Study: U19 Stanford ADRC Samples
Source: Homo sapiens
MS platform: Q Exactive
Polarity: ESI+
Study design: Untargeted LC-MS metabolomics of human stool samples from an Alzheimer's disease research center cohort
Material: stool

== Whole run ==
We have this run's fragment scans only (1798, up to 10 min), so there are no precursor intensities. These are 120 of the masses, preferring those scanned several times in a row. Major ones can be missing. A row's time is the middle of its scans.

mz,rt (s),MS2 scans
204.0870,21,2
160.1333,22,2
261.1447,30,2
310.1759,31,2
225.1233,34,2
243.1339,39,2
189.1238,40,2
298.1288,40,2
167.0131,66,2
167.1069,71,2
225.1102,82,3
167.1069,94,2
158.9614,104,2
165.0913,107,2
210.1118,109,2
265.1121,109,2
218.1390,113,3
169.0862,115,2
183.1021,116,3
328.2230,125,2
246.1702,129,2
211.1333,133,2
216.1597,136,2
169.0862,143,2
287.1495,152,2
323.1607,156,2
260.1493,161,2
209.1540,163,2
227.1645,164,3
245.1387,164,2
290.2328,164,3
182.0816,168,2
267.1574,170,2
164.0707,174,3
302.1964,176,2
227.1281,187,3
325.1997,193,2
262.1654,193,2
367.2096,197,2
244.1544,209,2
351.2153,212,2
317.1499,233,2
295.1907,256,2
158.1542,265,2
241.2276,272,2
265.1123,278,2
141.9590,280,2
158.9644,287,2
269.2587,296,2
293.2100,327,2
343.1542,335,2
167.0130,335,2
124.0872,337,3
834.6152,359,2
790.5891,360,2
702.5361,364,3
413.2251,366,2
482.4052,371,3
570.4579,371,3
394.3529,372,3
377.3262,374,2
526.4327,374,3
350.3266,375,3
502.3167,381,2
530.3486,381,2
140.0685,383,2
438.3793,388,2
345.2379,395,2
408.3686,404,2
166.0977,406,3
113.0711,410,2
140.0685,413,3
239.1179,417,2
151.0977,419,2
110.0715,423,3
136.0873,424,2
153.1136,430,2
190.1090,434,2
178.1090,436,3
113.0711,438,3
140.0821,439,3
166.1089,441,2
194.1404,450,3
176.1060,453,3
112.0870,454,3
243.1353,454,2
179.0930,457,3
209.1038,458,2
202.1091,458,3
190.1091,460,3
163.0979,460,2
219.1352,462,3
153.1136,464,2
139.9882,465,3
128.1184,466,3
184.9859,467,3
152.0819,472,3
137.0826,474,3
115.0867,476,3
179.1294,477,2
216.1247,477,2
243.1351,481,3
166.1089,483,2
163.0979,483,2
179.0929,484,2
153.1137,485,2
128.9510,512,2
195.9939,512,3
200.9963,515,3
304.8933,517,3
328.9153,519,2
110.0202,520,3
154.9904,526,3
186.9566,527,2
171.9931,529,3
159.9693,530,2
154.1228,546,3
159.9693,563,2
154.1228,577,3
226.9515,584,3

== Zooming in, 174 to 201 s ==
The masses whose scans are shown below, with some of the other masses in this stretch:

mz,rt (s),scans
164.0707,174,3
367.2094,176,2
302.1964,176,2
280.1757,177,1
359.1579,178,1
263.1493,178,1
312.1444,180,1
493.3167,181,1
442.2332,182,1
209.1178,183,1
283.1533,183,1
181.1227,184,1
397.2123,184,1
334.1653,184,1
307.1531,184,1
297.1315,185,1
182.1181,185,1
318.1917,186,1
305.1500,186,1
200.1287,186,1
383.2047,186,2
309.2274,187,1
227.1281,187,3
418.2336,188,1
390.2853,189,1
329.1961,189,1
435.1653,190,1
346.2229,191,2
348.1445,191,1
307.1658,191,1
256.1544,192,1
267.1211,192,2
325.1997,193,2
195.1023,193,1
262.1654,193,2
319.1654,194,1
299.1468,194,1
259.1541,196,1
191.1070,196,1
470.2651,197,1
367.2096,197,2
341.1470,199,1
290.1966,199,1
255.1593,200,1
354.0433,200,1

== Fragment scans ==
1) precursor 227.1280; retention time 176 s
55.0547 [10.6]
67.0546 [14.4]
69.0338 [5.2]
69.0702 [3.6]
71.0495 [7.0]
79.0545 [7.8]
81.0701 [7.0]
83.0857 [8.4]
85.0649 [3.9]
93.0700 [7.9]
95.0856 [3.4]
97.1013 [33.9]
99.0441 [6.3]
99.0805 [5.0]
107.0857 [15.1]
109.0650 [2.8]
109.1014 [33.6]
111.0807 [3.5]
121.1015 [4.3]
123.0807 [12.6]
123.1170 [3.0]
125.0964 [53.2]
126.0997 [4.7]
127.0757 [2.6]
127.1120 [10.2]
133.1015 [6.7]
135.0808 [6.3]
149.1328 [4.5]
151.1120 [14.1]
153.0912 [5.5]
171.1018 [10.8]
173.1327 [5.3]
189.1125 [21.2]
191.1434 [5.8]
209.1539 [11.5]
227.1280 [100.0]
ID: C12H19O4+; most likely C12H18O4 as [M+H]+. No structure assigned. (p = 0.74).
Peak formulas, by exact mass: 55.0547 = C4H7+ | 67.0546 = C5H7+ | 69.0338 = C4H5O+ | 69.0702 = C5H9+ | 71.0495 = C4H7O+ | 79.0545 = C6H7+ | 81.0701 = C6H9+ | 83.0857 = C6H11+ | 85.0649 = C5H9O+ | 93.0700 = C7H9+ | 95.0856 = C7H11+ | 97.1013 = C7H13+ | 99.0441 = C5H7O2+ | 99.0805 = C6H11O+ | 107.0857 = C8H11+ | 109.0650 = C7H9O+ | 109.1014 = C8H13+ | 111.0807 = C7H11O+ | 121.1015 = C9H13+ | 123.0807 = C8H11O+ | 123.1170 = C9H15+ | 125.0964 = C8H13O+ | 127.0757 = C7H11O2+ | 127.1120 = C8H15O+ | 133.1015 = C10H13+ (loss of C2H6O4) | 135.0808 = C9H11O+ (loss of C3H8O3) | 149.1328 = C11H17+ (loss of CH2O4) | 151.1120 = C10H15O+ (loss of C2H4O3) | 153.0912 = C9H13O2+ (loss of C3H6O2) | 171.1018 = C9H15O3+ (loss of C3H4O) | 189.1125 = C9H17O4+ (loss of C3H2) | 227.1280 = C12H19O4+ precursor

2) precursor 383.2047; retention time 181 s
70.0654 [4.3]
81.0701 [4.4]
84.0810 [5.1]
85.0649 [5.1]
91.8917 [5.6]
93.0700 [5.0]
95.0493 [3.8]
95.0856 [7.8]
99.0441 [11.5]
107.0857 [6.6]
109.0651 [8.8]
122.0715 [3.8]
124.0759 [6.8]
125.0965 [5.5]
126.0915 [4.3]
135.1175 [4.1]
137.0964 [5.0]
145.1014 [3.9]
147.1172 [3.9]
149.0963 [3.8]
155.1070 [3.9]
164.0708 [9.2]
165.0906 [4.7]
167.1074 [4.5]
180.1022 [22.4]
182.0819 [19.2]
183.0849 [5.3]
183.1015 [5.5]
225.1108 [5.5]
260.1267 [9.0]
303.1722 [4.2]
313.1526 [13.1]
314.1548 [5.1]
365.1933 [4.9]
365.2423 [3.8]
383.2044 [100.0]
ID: Losses from the precursor: H2O to 365.1933. Fragments with one fitting formula: 167.1074 C10H15O2+, 155.1070 C9H15O2+, 149.0963 C10H13O+, 147.1172 C11H15+, 145.1014 C11H13+, 137.0964 C9H13O+, 135.1175 C10H15+, 126.0915 C7H12NO+, 125.0965 C8H13O+, 124.0759 C7H10NO+, 122.0715 C6H8N3+, 109.0651 C7H9O+, 107.0857 C8H11+, 99.0441 C5H7O2+, 95.0856 C7H11+, 95.0493 C6H7O+, 93.0700 C7H9+, 85.0649 C5H9O+, 84.0810 C5H10N+, 81.0701 C6H9+, 70.0654 C4H8N+. Commonly read as 84.0810 (lysine or pipecolate immonium), 70.0654 (proline immonium), though other structures fit. Formula candidates: C14H32N4O6P+, score 0.22. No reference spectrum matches.

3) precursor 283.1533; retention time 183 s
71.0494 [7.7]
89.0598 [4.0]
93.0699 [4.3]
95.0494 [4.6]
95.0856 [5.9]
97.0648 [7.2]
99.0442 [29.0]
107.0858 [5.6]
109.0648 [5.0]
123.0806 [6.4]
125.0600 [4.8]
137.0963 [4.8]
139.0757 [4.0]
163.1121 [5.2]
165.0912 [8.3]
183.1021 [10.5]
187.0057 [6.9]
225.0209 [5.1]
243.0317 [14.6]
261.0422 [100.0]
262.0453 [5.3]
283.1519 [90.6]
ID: Fragments with one fitting formula: 163.1121 C11H15O+, 123.0806 C8H11O+, 109.0648 C7H9O+, 107.0858 C8H11+, 99.0442 C5H7O2+, 97.0648 C6H9O+, 95.0856 C7H11+, 71.0494 C4H7O+. No confident formula. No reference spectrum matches.

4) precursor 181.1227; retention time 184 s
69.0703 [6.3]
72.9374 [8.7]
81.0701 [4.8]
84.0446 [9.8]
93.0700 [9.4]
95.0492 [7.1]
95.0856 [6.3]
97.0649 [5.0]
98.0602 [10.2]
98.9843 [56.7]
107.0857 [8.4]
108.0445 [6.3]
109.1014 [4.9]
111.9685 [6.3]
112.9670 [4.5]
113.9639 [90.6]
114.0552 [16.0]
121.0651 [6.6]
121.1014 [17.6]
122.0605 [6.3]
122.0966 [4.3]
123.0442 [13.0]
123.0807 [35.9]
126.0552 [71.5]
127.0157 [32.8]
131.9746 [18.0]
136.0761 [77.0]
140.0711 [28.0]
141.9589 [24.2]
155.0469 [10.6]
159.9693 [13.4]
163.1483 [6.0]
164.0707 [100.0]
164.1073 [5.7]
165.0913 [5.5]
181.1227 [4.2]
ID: C11H17O2+; most likely C11H16O2 as [M+H]+. No structure assigned. Some main peaks are unassigned, so the spectrum may be mixed.

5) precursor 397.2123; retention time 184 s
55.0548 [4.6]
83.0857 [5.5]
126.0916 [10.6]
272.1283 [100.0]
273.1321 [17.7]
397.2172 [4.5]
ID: Best ion formula, uncertain: C23H29N2O4+. (p = 0.67).
Peak formulas, by exact mass: 55.0548 = C4H7+ | 83.0857 = C6H11+ | 126.0916 = C7H12NO+ | 272.1283 = C16H18NO3+ | 397.2172 = C23H29N2O4+ precursor

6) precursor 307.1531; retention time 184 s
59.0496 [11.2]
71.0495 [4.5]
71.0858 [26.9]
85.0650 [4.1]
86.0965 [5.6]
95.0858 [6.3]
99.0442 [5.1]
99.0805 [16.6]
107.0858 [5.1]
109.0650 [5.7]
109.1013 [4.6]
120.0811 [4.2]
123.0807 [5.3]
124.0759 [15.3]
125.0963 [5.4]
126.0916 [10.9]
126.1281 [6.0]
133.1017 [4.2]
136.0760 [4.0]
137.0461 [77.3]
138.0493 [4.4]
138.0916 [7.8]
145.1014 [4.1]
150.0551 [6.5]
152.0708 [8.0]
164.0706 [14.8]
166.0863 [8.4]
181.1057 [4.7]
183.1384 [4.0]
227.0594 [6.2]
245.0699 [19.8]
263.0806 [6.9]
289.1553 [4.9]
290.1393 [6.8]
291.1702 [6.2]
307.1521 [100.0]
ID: Best ion formula, uncertain: C15H24NaO5+.

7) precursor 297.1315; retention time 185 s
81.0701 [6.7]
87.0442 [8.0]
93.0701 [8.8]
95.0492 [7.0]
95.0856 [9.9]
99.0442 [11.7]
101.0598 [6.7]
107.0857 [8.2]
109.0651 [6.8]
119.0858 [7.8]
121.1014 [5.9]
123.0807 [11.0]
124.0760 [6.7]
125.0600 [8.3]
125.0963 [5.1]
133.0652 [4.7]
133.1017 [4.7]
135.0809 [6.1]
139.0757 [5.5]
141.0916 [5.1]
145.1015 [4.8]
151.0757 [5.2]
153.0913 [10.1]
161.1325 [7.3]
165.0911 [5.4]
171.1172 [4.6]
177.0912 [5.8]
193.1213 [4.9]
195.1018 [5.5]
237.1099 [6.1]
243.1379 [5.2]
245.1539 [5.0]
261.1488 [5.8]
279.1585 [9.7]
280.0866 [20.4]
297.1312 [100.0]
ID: C13H22NaO6+; most likely C13H22O6 as [M+Na]+. No structure assigned. A better scan would help confirm this. (p = 0.85).
Peak formulas, by exact mass: 81.0701 = C6H9+ | 87.0442 = C4H7O2+ | 93.0701 = C7H9+ | 95.0492 = C6H7O+ | 95.0856 = C7H11+ | 99.0442 = C5H7O2+ | 101.0598 = C5H9O2+ | 107.0857 = C8H11+ | 109.0651 = C7H9O+ | 119.0858 = C9H11+ | 121.1014 = C9H13+ | 123.0807 = C8H11O+ | 125.0600 = C7H9O2+ | 125.0963 = C8H13O+ | 133.0652 = C9H9O+ | 133.1017 = C10H13+ | 135.0809 = C9H11O+ | 139.0757 = C8H11O2+ | 141.0916 = C8H13O2+ | 145.1015 = C11H13+ | 151.0757 = C9H11O2+ | 153.0913 = C9H13O2+ | 161.1325 = C12H17+ | 165.0911 = C10H13O2+ | 177.0912 = C11H13O2+ | 195.1018 = C11H15O3+ | 237.1099 = C11H18NaO4+ (loss of C2H4O2) | 297.1312 = C13H22NaO6+ precursor

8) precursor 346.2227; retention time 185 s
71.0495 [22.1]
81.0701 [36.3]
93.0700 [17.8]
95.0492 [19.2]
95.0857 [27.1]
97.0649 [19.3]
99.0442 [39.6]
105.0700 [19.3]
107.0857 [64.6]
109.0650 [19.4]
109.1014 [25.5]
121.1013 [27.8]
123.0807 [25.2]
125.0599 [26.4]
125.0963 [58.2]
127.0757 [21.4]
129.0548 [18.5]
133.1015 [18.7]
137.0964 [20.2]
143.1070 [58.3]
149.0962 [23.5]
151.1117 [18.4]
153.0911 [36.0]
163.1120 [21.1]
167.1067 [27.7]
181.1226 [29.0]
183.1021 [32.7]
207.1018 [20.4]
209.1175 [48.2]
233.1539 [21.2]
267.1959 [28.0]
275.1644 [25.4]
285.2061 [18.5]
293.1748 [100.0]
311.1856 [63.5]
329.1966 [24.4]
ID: C17H32NO6+; most likely C17H28O6 as [M+NH4]+. No structure assigned. (p = 0.94).
Peak formulas, by exact mass: 71.0495 = C4H7O+ | 81.0701 = C6H9+ | 93.0700 = C7H9+ | 95.0492 = C6H7O+ | 95.0857 = C7H11+ | 97.0649 = C6H9O+ | 99.0442 = C5H7O2+ | 105.0700 = C8H9+ | 107.0857 = C8H11+ | 109.0650 = C7H9O+ | 109.1014 = C8H13+ | 121.1013 = C9H13+ | 123.0807 = C8H11O+ | 125.0599 = C7H9O2+ | 125.0963 = C8H13O+ | 127.0757 = C7H11O2+ | 129.0548 = C6H9O3+ | 133.1015 = C10H13+ | 137.0964 = C9H13O+ | 143.1070 = C8H15O2+ | 149.0962 = C10H13O+ | 151.1117 = C10H15O+ | 153.0911 = C9H13O2+ | 163.1120 = C11H15O+ | 167.1067 = C10H15O2+ | 181.1226 = C11H17O2+ | 183.1021 = C10H15O3+ | 233.1539 = C15H21O2+ | 267.1959 = C16H27O3+ (loss of CH5NO3) | 275.1644 = C17H23O3+ | 285.2061 = C16H29O4+ (loss of CH3NO2) | 293.1748 = C17H25O4+ (loss of 2 H2O + NH3) | 311.1856 = C17H27O5+ (loss of H2O + NH3) | 329.1966 = C17H29O6+ (loss of NH3)

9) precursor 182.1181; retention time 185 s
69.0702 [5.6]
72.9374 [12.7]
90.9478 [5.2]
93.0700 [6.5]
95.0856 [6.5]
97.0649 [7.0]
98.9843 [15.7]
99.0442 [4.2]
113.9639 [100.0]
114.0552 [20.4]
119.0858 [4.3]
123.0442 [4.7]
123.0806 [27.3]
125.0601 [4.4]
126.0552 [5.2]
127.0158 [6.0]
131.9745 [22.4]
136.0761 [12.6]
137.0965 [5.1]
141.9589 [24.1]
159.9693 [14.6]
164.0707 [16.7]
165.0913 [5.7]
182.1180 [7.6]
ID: Best ion formula, uncertain: C10H16NO2+. A better scan would help confirm this. Some main peaks are unassigned, so the spectrum may be mixed.

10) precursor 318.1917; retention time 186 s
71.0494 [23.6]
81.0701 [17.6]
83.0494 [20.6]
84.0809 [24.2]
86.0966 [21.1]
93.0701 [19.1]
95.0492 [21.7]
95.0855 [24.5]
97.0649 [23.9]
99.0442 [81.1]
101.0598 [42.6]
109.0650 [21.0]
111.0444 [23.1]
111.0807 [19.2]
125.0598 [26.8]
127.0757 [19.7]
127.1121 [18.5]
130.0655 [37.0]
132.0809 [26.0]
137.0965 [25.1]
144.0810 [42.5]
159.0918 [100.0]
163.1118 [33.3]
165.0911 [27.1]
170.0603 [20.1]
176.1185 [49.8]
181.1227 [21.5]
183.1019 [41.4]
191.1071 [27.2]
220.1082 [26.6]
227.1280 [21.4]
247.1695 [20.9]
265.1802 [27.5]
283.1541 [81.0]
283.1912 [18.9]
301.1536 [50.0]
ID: Ion formula C15H28NO6+; adduct and structure open. A better scan would help confirm this. (p = 0.96).
Peak formulas, by exact mass: 71.0494 = C4H7O+ | 81.0701 = C6H9+ | 83.0494 = C5H7O+ | 93.0701 = C7H9+ | 95.0492 = C6H7O+ | 95.0855 = C7H11+ | 97.0649 = C6H9O+ | 99.0442 = C5H7O2+ | 101.0598 = C5H9O2+ | 109.0650 = C7H9O+ | 111.0444 = C6H7O2+ | 111.0807 = C7H11O+ | 125.0598 = C7H9O2+ | 127.0757 = C7H11O2+ | 127.1121 = C8H15O+ | 137.0965 = C9H13O+ | 163.1118 = C11H15O+ | 165.0911 = C10H13O2+ | 170.0603 = C11H8NO+ | 181.1227 = C11H17O2+ | 183.1019 = C10H15O3+ | 191.1071 = C12H15O2+ | 227.1280 = C12H19O4+ (loss of C3H9NO2) | 283.1541 = C15H23O5+ (loss of H2O + NH3)

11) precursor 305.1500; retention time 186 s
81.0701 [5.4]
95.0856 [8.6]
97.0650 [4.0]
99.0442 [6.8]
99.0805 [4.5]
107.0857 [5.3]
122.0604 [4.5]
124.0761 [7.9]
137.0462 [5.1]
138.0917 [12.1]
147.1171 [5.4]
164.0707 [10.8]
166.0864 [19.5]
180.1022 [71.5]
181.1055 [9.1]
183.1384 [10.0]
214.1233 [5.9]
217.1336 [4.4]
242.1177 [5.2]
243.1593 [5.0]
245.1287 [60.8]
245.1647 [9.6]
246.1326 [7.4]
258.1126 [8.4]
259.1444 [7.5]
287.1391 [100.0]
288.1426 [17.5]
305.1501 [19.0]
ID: C16H21N2O4+; most likely C16H20N2O4 as [M+H]+. No structure assigned. (p = 0.94).
Peak formulas, by exact mass: 81.0701 = C6H9+ | 95.0856 = C7H11+ | 97.0650 = C6H9O+ | 99.0442 = C5H7O2+ | 99.0805 = C6H11O+ | 107.0857 = C8H11+ | 122.0604 = C7H8NO+ | 124.0761 = C7H10NO+ | 138.0917 = C8H12NO+ | 147.1171 = C11H15+ | 164.0707 = C9H10NO2+ | 166.0864 = C9H12NO2+ | 180.1022 = C10H14NO2+ | 214.1233 = C14H16NO+ (loss of C2H5NO3) | 217.1336 = C13H17N2O+ (loss of C3H4O3) | 242.1177 = C15H16NO2+ (loss of CH5NO2) | 245.1287 = C14H17N2O2+ (loss of C2H4O2) | 258.1126 = C15H16NO3+ (loss of CH5NO) | 259.1444 = C15H19N2O2+ (loss of CH2O2) | 287.1391 = C16H19N2O3+ (loss of H2O) | 305.1501 = C16H21N2O4+ precursor

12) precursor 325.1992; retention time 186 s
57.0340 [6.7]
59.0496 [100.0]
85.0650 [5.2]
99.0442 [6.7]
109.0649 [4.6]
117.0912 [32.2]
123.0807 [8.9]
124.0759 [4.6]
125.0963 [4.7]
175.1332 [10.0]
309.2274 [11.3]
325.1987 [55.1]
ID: Fragments with one fitting formula: 123.0807 C8H11O+, 117.0912 C6H13O2+, 99.0442 C5H7O2+, 85.0650 C5H9O+, 59.0496 C3H7O+, 57.0340 C3H5O+. No confident formula. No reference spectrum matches.

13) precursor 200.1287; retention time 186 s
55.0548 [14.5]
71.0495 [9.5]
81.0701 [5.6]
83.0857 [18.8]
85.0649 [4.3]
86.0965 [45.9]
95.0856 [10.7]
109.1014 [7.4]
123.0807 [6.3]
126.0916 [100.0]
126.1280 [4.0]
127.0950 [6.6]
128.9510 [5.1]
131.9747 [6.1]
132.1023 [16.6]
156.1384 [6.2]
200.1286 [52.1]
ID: Ion formula C10H18NO3+; adduct and structure open. (p = 0.99).
Peak formulas, by exact mass: 55.0548 = C4H7+ | 71.0495 = C4H7O+ | 81.0701 = C6H9+ | 83.0857 = C6H11+ | 85.0649 = C5H9O+ | 86.0965 = C5H12N+ | 95.0856 = C7H11+ | 109.1014 = C8H13+ (loss of C2H5NO3) | 123.0807 = C8H11O+ (loss of C2H7NO2) | 126.0916 = C7H12NO+ (loss of C3H6O2) | 126.1280 = C8H16N+ (loss of C2H2O3) | 132.1023 = C6H14NO2+ (loss of C4H4O) | 156.1384 = C9H18NO+ (loss of CO2) | 200.1286 = C10H18NO3+ precursor

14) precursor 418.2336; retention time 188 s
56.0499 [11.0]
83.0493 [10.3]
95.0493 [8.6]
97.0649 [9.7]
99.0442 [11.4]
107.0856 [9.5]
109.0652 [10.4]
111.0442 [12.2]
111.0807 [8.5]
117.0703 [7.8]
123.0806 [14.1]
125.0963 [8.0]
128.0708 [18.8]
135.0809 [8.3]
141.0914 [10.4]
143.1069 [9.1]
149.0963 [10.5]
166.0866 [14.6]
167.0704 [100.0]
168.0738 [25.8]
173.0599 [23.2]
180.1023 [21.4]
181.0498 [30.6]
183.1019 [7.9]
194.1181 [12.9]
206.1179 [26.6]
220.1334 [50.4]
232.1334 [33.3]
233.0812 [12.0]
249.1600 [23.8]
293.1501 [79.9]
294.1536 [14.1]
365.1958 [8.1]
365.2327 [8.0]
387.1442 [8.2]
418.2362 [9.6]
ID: Formula candidates: C22H32N3O5+, score 0.65. If right, neutral C22H31N3O5, [M+H]+. Under C22H32N3O5+: fragments: 293.1501 C15H21N2O4+, 249.1600 C14H21N2O2+, 233.0812 C13H13O4+, 232.1334 C14H18NO2+, 220.1334 C13H18NO2+, 206.1179 C12H16NO2+, 194.1181 C11H16NO2+, 183.1019 C10H15O3+, 181.0498 C9H9O4+, 180.1023 C10H14NO2+, 173.0599 C11H9O2+, 167.0704 C9H11O3+, 166.0866 C9H12NO2+, 149.0963 C10H13O+, 143.1069 C8H15O2+, 141.0914 C8H13O2+, 135.0809 C9H11O+, 128.0708 C6H10NO2+, 125.0963 C8H13O+, 123.0806 C8H11O+, 117.0703 C9H9+, 111.0807 C7H11O+, 111.0442 C6H7O2+, 109.0652 C7H9O+, 107.0856 C8H11+, 99.0442 C5H7O2+, 97.0649 C6H9O+, 95.0493 C6H7O+, 83.0493 C5H7O+, 56.0499 C3H6N+. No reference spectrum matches.

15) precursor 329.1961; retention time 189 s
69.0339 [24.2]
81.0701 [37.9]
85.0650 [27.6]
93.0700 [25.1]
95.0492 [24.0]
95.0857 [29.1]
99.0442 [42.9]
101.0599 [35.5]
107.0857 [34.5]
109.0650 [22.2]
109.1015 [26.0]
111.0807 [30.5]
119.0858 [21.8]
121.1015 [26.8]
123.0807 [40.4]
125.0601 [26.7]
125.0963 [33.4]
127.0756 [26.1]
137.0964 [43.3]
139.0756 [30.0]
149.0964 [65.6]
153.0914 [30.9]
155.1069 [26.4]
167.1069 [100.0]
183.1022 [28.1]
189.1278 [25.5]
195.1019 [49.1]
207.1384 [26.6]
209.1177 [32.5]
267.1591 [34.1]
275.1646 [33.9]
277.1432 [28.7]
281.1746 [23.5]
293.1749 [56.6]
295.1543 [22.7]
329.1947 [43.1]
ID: Appears at about the same time as scan 8, and the two masses fit one molecule, C17H28O6, as [M+NH4]+ there and [M+H]+ here. That would make the ion C17H29O6+.
Peak formulas, by exact mass: 69.0339 = C4H5O+ | 81.0701 = C6H9+ | 85.0650 = C5H9O+ | 93.0700 = C7H9+ | 95.0492 = C6H7O+ | 95.0857 = C7H11+ | 99.0442 = C5H7O2+ | 101.0599 = C5H9O2+ | 107.0857 = C8H11+ | 109.0650 = C7H9O+ | 109.1015 = C8H13+ | 111.0807 = C7H11O+ | 119.0858 = C9H11+ | 121.1015 = C9H13+ | 123.0807 = C8H11O+ | 125.0601 = C7H9O2+ | 125.0963 = C8H13O+ | 127.0756 = C7H11O2+ | 137.0964 = C9H13O+ | 139.0756 = C8H11O2+ | 149.0964 = C10H13O+ | 153.0914 = C9H13O2+ | 155.1069 = C9H15O2+ | 167.1069 = C10H15O2+ | 183.1022 = C10H15O3+ | 195.1019 = C11H15O3+ | 207.1384 = C13H19O2+ | 209.1177 = C12H17O3+ | 267.1591 = C15H23O4+ (loss of C2H6O2) | 275.1646 = C17H23O3+ (loss of 3 H2O) | 277.1432 = C16H21O4+ | 281.1746 = C16H25O4+ (loss of CH4O2) | 293.1749 = C17H25O4+ (loss of 2 H2O) | 295.1543 = C16H23O5+ | 329.1947 = C17H29O6+ precursor

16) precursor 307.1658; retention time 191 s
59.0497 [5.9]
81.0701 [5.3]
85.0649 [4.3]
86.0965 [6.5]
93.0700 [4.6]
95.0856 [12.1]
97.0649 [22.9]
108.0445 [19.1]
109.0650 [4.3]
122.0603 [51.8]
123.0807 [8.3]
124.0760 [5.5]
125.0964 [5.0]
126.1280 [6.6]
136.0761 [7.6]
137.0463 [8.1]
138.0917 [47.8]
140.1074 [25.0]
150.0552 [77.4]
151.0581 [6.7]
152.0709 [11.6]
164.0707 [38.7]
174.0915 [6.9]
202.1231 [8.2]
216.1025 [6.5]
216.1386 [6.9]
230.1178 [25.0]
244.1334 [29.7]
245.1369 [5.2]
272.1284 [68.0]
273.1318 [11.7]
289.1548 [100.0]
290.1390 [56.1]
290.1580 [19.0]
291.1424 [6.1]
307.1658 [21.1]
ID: Ion formula C16H23N2O4+; adduct and structure open. (p = 0.98).
Peak formulas, by exact mass: 59.0497 = C3H7O+ | 81.0701 = C6H9+ | 85.0649 = C5H9O+ | 86.0965 = C5H12N+ | 93.0700 = C7H9+ | 95.0856 = C7H11+ | 97.0649 = C6H9O+ | 108.0445 = C6H6NO+ | 109.0650 = C7H9O+ | 122.0603 = C7H8NO+ | 123.0807 = C8H11O+ | 124.0760 = C7H10NO+ | 125.0964 = C8H13O+ | 126.1280 = C8H16N+ | 136.0761 = C8H10NO+ | 138.0917 = C8H12NO+ | 140.1074 = C8H14NO+ | 150.0552 = C8H8NO2+ | 152.0709 = C8H10NO2+ | 164.0707 = C9H10NO2+ | 174.0915 = C11H12NO+ | 202.1231 = C13H16NO+ | 216.1025 = C13H14NO2+ (loss of C3H9NO2) | 216.1386 = C14H18NO+ (loss of C2H5NO3) | 230.1178 = C14H16NO2+ (loss of C2H7NO2) | 244.1334 = C15H18NO2+ (loss of CH5NO2) | 272.1284 = C16H18NO3+ (loss of H2O + NH3) | 289.1548 = C16H21N2O3+ (loss of H2O) | 290.1390 = C16H20NO4+ (loss of NH3) | 307.1658 = C16H23N2O4+ precursor

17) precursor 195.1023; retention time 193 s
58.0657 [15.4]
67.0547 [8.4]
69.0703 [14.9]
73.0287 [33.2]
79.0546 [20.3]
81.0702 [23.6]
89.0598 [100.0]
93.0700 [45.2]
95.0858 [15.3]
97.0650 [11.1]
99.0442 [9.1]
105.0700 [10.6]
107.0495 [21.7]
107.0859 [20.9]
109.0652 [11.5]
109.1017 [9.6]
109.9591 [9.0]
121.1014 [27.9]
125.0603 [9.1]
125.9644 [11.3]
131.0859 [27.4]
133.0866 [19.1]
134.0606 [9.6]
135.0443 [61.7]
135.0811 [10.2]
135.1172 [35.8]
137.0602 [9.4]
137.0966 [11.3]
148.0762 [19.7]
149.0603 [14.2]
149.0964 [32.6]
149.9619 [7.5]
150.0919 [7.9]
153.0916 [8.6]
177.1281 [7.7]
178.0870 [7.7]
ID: C11H15O3+; most likely C11H14O3 as [M+H]+. No structure assigned. (p = 0.93).
Peak formulas, by exact mass: 67.0547 = C5H7+ | 69.0703 = C5H9+ | 73.0287 = C3H5O2+ | 79.0546 = C6H7+ | 81.0702 = C6H9+ | 93.0700 = C7H9+ | 95.0858 = C7H11+ | 97.0650 = C6H9O+ (loss of C5H6O2) | 99.0442 = C5H7O2+ (loss of C6H8O) | 105.0700 = C8H9+ (loss of C3H6O3) | 107.0495 = C7H7O+ (loss of C4H8O2) | 107.0859 = C8H11+ (loss of C3H4O3) | 109.0652 = C7H9O+ (loss of C4H6O2) | 109.1017 = C8H13+ (loss of C3H2O3) | 121.1014 = C9H13+ (loss of C2H2O3) | 125.0603 = C7H9O2+ (loss of C4H6O) | 131.0859 = C10H11+ (loss of CH2O2 + H2O) | 135.0443 = C8H7O2+ (loss of C3H8O) | 135.0811 = C9H11O+ (loss of C2H4O2) | 137.0602 = C8H9O2+ (loss of C3H6O) | 137.0966 = C9H13O+ (loss of C2H2O2) | 149.0603 = C9H9O2+ (loss of C2H6O) | 149.0964 = C10H13O+ (loss of CH2O2) | 153.0916 = C9H13O2+ (loss of C2H2O)

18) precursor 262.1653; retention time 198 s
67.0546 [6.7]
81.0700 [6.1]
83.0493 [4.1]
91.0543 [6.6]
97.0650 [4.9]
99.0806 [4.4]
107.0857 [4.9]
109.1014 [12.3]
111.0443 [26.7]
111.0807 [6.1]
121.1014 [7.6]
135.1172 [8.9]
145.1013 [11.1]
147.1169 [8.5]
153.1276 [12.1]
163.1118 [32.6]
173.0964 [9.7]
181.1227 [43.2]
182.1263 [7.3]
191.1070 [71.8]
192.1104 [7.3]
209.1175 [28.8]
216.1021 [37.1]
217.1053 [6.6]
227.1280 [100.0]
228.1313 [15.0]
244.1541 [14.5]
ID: C12H24NO5+; most likely C12H20O5 as [M+NH4]+. No structure assigned. (p = 0.97).
Peak formulas, by exact mass: 67.0546 = C5H7+ | 81.0700 = C6H9+ | 83.0493 = C5H7O+ | 91.0543 = C7H7+ | 97.0650 = C6H9O+ | 99.0806 = C6H11O+ | 107.0857 = C8H11+ | 109.1014 = C8H13+ | 111.0443 = C6H7O2+ | 111.0807 = C7H11O+ | 121.1014 = C9H13+ | 135.1172 = C10H15+ | 145.1013 = C11H13+ | 147.1169 = C11H15+ | 153.1276 = C10H17O+ | 163.1118 = C11H15O+ | 173.0964 = C12H13O+ | 181.1227 = C11H17O2+ | 191.1070 = C12H15O2+ | 209.1175 = C12H17O3+ (loss of 2 H2O + NH3) | 227.1280 = C12H19O4+ (loss of H2O + NH3) | 244.1541 = C12H22NO4+ (loss of H2O)

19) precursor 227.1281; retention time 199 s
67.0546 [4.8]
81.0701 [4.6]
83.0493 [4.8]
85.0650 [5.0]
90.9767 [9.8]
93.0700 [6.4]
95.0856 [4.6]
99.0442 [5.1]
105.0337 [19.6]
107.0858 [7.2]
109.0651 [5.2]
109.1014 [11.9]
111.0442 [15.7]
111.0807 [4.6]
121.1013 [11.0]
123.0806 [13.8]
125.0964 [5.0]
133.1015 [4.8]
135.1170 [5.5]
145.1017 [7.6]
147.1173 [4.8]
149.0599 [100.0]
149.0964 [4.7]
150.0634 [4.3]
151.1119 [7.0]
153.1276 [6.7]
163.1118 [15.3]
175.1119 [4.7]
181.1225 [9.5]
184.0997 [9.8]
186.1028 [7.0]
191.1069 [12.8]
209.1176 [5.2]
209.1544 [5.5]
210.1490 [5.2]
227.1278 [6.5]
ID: Ion formula C12H19O4+; adduct and structure open. Possibly formed in the source. (p = 1.00).
Peak formulas, by exact mass: 67.0546 = C5H7+ | 81.0701 = C6H9+ | 83.0493 = C5H7O+ | 85.0650 = C5H9O+ | 93.0700 = C7H9+ | 95.0856 = C7H11+ | 99.0442 = C5H7O2+ | 105.0337 = C7H5O+ | 107.0858 = C8H11+ | 109.0651 = C7H9O+ | 109.1014 = C8H13+ | 111.0442 = C6H7O2+ | 111.0807 = C7H11O+ | 121.1013 = C9H13+ | 123.0806 = C8H11O+ | 125.0964 = C8H13O+ | 133.1015 = C10H13+ (loss of C2H6O4) | 135.1170 = C10H15+ (loss of C2H4O4) | 145.1017 = C11H13+ | 147.1173 = C11H15+ (loss of CH4O4) | 149.0599 = C9H9O2+ | 149.0964 = C10H13O+ (loss of C2H6O3) | 151.1119 = C10H15O+ (loss of C2H4O3) | 153.1276 = C10H17O+ (loss of C2H2O3) | 163.1118 = C11H15O+ (loss of CH2O2 + H2O) | 181.1225 = C11H17O2+ (loss of CH2O2) | 191.1069 = C12H15O2+ (loss of 2 H2O) | 209.1176 = C12H17O3+ (loss of H2O) | 227.1278 = C12H19O4+ precursor

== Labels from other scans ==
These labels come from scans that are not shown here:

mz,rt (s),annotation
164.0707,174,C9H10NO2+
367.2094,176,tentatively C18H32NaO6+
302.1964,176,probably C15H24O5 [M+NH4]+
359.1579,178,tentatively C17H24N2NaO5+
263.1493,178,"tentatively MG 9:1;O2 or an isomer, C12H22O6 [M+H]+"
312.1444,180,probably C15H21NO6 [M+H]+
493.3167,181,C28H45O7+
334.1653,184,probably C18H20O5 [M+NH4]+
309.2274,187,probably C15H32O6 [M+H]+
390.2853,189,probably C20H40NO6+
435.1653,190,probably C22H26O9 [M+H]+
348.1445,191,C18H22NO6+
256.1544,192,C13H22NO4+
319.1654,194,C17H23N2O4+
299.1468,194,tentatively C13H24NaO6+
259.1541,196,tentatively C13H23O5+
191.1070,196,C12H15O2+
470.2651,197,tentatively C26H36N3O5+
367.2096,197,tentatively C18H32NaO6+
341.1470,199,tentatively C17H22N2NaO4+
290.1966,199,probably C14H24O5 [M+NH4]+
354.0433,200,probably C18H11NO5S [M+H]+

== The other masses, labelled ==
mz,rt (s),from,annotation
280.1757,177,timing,probably [M+NH4]+ of the molecule that gives 263.1493 (tentatively MG 9:1;O2 or an isomer)
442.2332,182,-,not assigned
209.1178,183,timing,probably [M+H-H2O]+ of the molecule that gives 227.1281 (C12H18O4)
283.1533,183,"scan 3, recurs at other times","not assigned (perhaps background, or a peak's tail)"
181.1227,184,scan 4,probably C11H16O2 [M+H]+ (the spectrum may be mixed)
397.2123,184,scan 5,tentatively C23H29N2O4+
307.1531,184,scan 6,tentatively C15H24NaO5+
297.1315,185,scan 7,probably C13H22O6 [M+Na]+
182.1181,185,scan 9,tentatively C10H16NO2+ (the spectrum may be mixed)
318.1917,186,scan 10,probably C15H28NO6+
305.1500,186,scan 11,probably C16H20N2O4 [M+H]+
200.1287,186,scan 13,C10H18NO3+
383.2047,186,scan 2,not assigned
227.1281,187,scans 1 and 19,probably C12H18O4 [M+H]+
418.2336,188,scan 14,not assigned
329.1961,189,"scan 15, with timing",probably [M+H]+ of the molecule that gives 346.2229 (C17H28O6)
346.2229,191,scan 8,probably C17H28O6 [M+NH4]+
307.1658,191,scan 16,C16H23N2O4+
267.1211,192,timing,probably [M+Na]+ of the molecule that gives 262.1654 (C12H20O5)
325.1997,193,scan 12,not assigned
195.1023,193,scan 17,probably C11H14O3 [M+H]+
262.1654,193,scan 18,probably C12H20O5 [M+NH4]+
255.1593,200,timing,probably [M+H-H2O]+ of the molecule that gives 290.1966 (C14H24O5)

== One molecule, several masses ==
- At 178 s, 2 masses probably come from one molecule, tentatively MG 9:1;O2 or an isomer (C12H22O6): 263.1493 [M+H]+ and 280.1757 [M+NH4]+.
- At 187 s, 2 masses probably come from one molecule, C12H18O4: 227.1281 [M+H]+ and 209.1178 [M+H-H2O]+.
- At 191 s, 2 masses probably come from one molecule, C17H28O6: 346.2229 [M+NH4]+ and 329.1961 [M+H]+.
- At 193 s, 2 masses probably come from one molecule, C12H20O5: 262.1654 [M+NH4]+ and 267.1211 [M+Na]+.
- At 199 s, 2 masses probably come from one molecule, C14H24O5: 290.1966 [M+NH4]+ and 255.1593 [M+H-H2O]+.